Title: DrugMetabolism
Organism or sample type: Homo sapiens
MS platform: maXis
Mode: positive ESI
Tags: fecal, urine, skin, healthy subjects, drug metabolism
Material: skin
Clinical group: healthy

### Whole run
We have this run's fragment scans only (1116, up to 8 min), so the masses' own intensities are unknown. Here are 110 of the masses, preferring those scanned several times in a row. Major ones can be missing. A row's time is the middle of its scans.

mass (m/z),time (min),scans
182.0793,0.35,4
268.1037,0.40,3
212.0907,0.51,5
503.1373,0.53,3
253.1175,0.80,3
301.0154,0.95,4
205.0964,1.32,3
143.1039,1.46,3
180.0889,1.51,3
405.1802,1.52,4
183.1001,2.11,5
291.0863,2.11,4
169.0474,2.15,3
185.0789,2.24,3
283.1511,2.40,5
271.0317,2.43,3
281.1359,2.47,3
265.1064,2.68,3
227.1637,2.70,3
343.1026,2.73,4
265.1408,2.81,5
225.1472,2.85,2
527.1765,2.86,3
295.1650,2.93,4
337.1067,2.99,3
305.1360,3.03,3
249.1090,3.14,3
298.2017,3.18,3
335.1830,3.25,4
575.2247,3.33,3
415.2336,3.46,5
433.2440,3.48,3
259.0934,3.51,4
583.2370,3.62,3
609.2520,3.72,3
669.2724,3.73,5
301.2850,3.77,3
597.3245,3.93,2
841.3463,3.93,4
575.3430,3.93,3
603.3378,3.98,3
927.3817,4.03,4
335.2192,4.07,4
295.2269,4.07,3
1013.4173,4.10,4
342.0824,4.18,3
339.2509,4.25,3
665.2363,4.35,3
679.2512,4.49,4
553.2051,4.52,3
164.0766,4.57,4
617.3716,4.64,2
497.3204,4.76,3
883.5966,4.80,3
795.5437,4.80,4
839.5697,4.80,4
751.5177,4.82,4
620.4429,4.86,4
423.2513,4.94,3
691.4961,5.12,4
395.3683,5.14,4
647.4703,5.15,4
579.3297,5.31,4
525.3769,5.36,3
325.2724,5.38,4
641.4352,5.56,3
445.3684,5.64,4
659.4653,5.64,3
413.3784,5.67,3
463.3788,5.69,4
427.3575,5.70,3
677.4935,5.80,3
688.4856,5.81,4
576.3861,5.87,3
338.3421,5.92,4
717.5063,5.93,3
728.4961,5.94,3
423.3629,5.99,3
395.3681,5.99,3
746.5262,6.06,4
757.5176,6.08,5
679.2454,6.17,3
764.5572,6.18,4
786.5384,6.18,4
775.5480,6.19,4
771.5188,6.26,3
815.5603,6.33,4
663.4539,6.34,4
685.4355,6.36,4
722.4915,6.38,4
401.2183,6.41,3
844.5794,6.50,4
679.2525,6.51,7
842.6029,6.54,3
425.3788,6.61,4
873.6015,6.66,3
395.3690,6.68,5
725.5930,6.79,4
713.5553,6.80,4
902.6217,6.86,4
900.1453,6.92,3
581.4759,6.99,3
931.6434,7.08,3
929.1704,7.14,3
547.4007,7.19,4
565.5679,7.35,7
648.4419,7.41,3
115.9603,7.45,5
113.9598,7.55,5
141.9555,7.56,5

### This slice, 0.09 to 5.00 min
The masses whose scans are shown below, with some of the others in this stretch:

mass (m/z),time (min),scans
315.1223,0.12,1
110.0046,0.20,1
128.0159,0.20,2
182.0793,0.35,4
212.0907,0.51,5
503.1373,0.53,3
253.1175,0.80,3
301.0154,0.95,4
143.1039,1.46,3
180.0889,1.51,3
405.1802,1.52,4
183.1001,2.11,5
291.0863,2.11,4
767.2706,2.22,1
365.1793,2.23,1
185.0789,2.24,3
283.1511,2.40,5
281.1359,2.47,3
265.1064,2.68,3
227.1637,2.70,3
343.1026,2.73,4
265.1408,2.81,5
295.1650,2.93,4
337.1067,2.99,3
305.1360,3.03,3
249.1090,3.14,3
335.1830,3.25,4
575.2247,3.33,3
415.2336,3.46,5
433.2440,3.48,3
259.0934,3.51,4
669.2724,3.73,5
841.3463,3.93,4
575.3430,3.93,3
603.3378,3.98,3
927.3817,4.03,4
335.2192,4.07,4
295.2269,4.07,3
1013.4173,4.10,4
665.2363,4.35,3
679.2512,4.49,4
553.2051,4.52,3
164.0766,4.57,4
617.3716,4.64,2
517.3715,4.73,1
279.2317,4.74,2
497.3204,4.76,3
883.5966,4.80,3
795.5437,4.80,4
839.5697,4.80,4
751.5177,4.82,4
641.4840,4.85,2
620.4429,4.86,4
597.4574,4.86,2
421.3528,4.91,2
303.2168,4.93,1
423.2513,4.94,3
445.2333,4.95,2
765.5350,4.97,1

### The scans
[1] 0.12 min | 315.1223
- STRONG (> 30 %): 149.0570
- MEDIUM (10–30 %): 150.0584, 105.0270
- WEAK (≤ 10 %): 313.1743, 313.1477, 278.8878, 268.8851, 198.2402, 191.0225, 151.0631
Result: Ion formula probably C18H19O5+. This scan alone may not settle the call. Some main peaks are unassigned, so the spectrum may be mixed.

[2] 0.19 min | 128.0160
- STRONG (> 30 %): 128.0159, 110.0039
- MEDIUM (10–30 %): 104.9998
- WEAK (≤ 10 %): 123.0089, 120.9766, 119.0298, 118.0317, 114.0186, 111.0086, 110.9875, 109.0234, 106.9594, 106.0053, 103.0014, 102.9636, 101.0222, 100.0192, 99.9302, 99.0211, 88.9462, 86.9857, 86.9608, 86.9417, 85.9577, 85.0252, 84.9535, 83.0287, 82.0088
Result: [M+H]+ of C5H5NOS; best candidate, uncertain: Pyrithione, On1ccccc1=S.

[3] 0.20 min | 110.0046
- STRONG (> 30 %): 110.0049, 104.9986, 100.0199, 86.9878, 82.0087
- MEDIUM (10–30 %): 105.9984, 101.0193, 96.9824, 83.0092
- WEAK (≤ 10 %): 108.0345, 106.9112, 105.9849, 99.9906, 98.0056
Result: Elutes with scan 2, and the two masses fit one molecule, C5H5NOS, as [M+H]+ there and [M+H-H2O]+ here. That would make the ion C5H4NS+.

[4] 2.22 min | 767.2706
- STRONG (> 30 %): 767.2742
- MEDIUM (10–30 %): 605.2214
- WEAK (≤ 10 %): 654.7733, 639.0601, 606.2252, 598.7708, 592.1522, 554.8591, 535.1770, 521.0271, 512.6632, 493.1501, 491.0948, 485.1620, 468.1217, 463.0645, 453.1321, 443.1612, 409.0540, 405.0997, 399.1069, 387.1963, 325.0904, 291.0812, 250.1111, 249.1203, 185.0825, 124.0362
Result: Mass differences fit C6H10O5 to 605.2214, C12H20O10 to 443.1612. Formula: undetermined. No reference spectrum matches.

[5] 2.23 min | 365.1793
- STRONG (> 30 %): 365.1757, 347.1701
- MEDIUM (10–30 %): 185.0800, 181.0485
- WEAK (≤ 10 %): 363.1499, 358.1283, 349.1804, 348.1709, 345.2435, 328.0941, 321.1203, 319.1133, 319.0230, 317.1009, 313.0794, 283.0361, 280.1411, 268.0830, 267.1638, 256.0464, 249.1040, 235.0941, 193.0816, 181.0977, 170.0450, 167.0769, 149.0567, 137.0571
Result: Mass differences fit H2O to 347.1701. Tentative formulas, best first: C17H25N4O5+, score 0.11. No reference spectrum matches.

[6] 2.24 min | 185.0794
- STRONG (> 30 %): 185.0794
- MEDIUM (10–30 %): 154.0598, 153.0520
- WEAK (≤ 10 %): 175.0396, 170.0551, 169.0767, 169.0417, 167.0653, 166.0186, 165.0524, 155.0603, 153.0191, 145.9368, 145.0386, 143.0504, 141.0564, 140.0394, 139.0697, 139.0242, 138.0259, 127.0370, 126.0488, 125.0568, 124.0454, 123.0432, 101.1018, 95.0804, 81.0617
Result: The ion is C9H13O4+.

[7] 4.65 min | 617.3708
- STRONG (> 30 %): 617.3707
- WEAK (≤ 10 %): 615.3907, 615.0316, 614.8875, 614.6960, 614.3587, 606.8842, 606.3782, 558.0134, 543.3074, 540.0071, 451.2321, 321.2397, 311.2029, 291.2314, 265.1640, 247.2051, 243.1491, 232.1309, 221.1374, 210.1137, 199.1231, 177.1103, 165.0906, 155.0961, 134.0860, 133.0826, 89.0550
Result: Ion formula probably C28H57O14+. This scan alone may not settle the call.

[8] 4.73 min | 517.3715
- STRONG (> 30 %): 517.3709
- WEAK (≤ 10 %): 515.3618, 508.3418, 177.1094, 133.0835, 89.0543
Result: Ion formula probably C26H54NaO8+. This scan alone may not settle the call.

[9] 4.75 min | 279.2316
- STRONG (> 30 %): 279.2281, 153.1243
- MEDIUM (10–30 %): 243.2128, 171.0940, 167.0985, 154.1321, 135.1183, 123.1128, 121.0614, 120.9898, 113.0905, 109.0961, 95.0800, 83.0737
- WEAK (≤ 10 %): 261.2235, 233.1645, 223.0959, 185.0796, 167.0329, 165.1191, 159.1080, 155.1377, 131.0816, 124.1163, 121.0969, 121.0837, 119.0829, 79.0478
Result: The ion is C18H31O2+. This scan alone may not settle the call. Some main peaks are unassigned, so the spectrum may be mixed.

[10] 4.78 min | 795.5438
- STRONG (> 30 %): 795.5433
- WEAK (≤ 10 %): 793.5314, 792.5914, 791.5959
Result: Ion formula probably C39H80NaO14+. Another ion of the same compound would help confirm this.

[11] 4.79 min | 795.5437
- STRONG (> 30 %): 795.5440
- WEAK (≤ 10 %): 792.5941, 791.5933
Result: Ion formula probably C39H80NaO14+. Another ion of the same compound would help confirm this.

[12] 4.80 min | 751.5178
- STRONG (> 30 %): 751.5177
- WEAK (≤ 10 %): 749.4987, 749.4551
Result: The ion is C37H76NaO13+. Another ion of the same compound would help confirm this.

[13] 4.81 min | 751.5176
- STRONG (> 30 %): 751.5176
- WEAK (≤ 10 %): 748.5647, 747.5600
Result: The ion is C37H76NaO13+. Another ion of the same compound would help confirm this.

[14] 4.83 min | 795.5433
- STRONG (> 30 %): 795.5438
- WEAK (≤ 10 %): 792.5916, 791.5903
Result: Ion formula probably C39H80NaO14+. Another ion of the same compound would help confirm this.

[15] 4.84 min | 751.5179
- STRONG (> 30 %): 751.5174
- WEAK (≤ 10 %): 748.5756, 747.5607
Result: The ion is C37H76NaO13+. Another ion of the same compound would help confirm this.

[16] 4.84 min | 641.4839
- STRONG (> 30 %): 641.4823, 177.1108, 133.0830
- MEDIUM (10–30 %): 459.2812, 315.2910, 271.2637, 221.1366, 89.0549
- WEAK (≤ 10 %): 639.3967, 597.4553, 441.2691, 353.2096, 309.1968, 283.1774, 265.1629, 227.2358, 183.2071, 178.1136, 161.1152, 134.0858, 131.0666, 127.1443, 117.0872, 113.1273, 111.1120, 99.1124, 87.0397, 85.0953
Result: Ion formula probably C33H69O11+. This scan alone may not settle the call.
Structure candidates for C33H68O11 [M+H]+, most likely first: 24% C13-Alcohol-10-ethoxylate, CCCCCCCCCCCCCOCCOCCOCCOCCOCCOCCOCCOCCOCCOCCO; 76% none of these
Annotated peaks: 641.4823 precursor; 597.4553 C31H65O10+; 459.2812 C20H43O11+; 441.2691 C20H41O10+; 315.2910 C19H39O3+; 271.2637 C17H35O2+; 265.1629 C12H25O6+; 227.2358 C15H31O+; 221.1366 C10H21O5+; 177.1108 C8H17O4+; 161.1152 C8H17O3+

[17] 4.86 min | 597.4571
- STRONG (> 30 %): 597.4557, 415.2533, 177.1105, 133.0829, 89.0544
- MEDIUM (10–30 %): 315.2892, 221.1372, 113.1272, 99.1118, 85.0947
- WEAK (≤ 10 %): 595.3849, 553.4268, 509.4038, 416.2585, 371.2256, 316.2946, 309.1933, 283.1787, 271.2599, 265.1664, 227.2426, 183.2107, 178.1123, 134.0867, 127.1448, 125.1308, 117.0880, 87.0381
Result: C31H65O10+; most likely C31H64O10 as [M+H]+. No structure assigned.

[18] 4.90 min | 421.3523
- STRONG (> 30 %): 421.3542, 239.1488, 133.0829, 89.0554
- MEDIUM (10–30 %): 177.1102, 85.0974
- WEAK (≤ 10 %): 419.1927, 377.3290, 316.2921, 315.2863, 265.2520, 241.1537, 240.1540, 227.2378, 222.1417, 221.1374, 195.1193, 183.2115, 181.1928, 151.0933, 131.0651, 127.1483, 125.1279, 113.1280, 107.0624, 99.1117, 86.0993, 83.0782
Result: The ion is C23H49O6+. This scan alone may not settle the call.

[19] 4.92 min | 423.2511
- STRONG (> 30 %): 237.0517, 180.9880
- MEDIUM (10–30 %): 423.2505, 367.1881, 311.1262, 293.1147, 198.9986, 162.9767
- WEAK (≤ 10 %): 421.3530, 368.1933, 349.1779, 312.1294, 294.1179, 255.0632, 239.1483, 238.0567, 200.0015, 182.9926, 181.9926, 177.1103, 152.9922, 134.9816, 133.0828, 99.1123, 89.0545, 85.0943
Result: [M+H]+ of C20H39O7P, probably dibutyl 2-dibutoxyphosphorylbutanedioate, CCCCOC(=O)CC(C(=O)OCCCC)P(=O)(OCCCC)OCCCC.
Structure candidates for C20H39O7P [M+H]+, most likely first: 76% dibutyl 2-dibutoxyphosphorylbutanedioate, CCCCOC(=O)CC(C(=O)OCCCC)P(=O)(OCCCC)OCCCC; 24% none of these
Annotated peaks: 423.2505 precursor; 367.1881 C16H32O7P+; 349.1779 C16H30O6P+; 311.1262 C12H24O7P+; 293.1147 C12H22O6P+; 255.0632 C8H16O7P+; 237.0517 C8H14O6P+; 198.9986 C4H8O7P+; 180.9880 C4H6O6P+; 162.9767 C4H4O5P+

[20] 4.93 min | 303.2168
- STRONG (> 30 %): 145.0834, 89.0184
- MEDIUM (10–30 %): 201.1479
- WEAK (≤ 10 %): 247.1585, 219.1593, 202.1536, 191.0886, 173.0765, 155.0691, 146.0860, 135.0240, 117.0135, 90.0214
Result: The ion is C16H31O5+. This scan alone may not settle the call. Some main peaks are unassigned, so the spectrum may be mixed.

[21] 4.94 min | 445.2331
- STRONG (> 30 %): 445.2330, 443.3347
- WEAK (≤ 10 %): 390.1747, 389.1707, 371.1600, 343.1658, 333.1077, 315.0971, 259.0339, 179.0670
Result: Comes out with scan 19, and together they fit one molecule, C20H39O7P, as [M+H]+ there and [M+Na]+ here. That would make the ion C20H39NaO7P+.

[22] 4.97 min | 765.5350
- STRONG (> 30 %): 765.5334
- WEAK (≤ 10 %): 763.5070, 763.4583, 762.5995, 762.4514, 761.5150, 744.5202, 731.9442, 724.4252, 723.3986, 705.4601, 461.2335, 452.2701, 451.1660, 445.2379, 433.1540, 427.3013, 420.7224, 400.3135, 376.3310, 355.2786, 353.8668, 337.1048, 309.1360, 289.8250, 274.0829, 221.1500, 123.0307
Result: Ion formula probably C42H79NaO8P+. Another ion of the same compound would help confirm this.

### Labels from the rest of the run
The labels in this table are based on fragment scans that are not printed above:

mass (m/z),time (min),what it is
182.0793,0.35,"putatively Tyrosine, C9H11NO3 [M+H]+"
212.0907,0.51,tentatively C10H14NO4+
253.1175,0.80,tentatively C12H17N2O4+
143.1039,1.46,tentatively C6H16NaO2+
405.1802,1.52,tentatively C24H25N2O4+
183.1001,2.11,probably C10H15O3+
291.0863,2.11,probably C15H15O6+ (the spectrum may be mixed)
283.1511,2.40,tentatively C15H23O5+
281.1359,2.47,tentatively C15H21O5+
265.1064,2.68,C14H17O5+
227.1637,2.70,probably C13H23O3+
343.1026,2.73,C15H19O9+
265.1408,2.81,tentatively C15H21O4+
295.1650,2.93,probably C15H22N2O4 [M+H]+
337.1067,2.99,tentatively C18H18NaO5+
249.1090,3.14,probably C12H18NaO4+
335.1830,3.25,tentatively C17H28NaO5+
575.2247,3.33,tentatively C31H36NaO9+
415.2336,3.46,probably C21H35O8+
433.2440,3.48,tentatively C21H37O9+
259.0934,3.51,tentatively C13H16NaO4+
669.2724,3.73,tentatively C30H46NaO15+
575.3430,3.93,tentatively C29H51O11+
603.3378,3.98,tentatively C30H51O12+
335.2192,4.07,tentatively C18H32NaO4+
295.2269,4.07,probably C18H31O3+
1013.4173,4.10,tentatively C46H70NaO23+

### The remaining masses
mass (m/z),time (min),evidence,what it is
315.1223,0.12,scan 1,tentatively C18H19O5+ (the spectrum may be mixed)
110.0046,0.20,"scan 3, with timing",probably [M+H-H2O]+ of the molecule that gives 128.0159 (tentatively Pyrithione)
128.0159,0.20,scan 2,"tentatively Pyrithione, C5H5NOS [M+H]+"
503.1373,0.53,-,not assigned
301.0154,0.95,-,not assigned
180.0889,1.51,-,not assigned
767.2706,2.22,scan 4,not assigned
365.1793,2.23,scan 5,not assigned
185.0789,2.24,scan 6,probably C9H13O4+
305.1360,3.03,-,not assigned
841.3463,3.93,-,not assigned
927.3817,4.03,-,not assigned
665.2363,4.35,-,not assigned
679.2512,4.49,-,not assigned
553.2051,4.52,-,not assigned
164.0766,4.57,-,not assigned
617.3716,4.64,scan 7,"tentatively C28H57O14+, in a PEG-type series, so probably a contaminant"
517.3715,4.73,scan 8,tentatively C26H54NaO8+
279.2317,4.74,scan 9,probably C18H31O2+ (the spectrum may be mixed)
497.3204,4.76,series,"likely a PEG-type polymer or detergent, one of a series with steps of C2H4O"
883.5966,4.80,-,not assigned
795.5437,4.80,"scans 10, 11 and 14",tentatively C39H80NaO14+
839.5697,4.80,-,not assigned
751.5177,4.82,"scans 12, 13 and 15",probably C37H76NaO13+
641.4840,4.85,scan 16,tentatively C33H69O11+
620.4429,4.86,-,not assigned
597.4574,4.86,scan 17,probably C31H64O10 [M+H]+
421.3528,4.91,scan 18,probably C23H49O6+
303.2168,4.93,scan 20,probably C16H31O5+ (the spectrum may be mixed)
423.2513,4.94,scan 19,"likely dibutyl 2-dibutoxyphosphorylbutanedioate, C20H39O7P [M+H]+, usually a lab contaminant"
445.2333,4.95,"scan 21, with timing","probably [M+Na]+ of the molecule that gives 423.2513 (likely dibutyl 2-dibutoxyphosphorylbutanedioate), usually a lab contaminant"
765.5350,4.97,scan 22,tentatively C42H79NaO8P+

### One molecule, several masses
- At 0.20 min, 2 masses probably come from one molecule, tentatively Pyrithione (C5H5NOS): 128.0159 [M+H]+ and 110.0046 [M+H-H2O]+.
- At 4.94 min, 2 masses probably come from one molecule, likely dibutyl 2-dibutoxyphosphorylbutanedioate (C20H39O7P), usually a lab contaminant: 423.2513 [M+H]+ and 445.2333 [M+Na]+.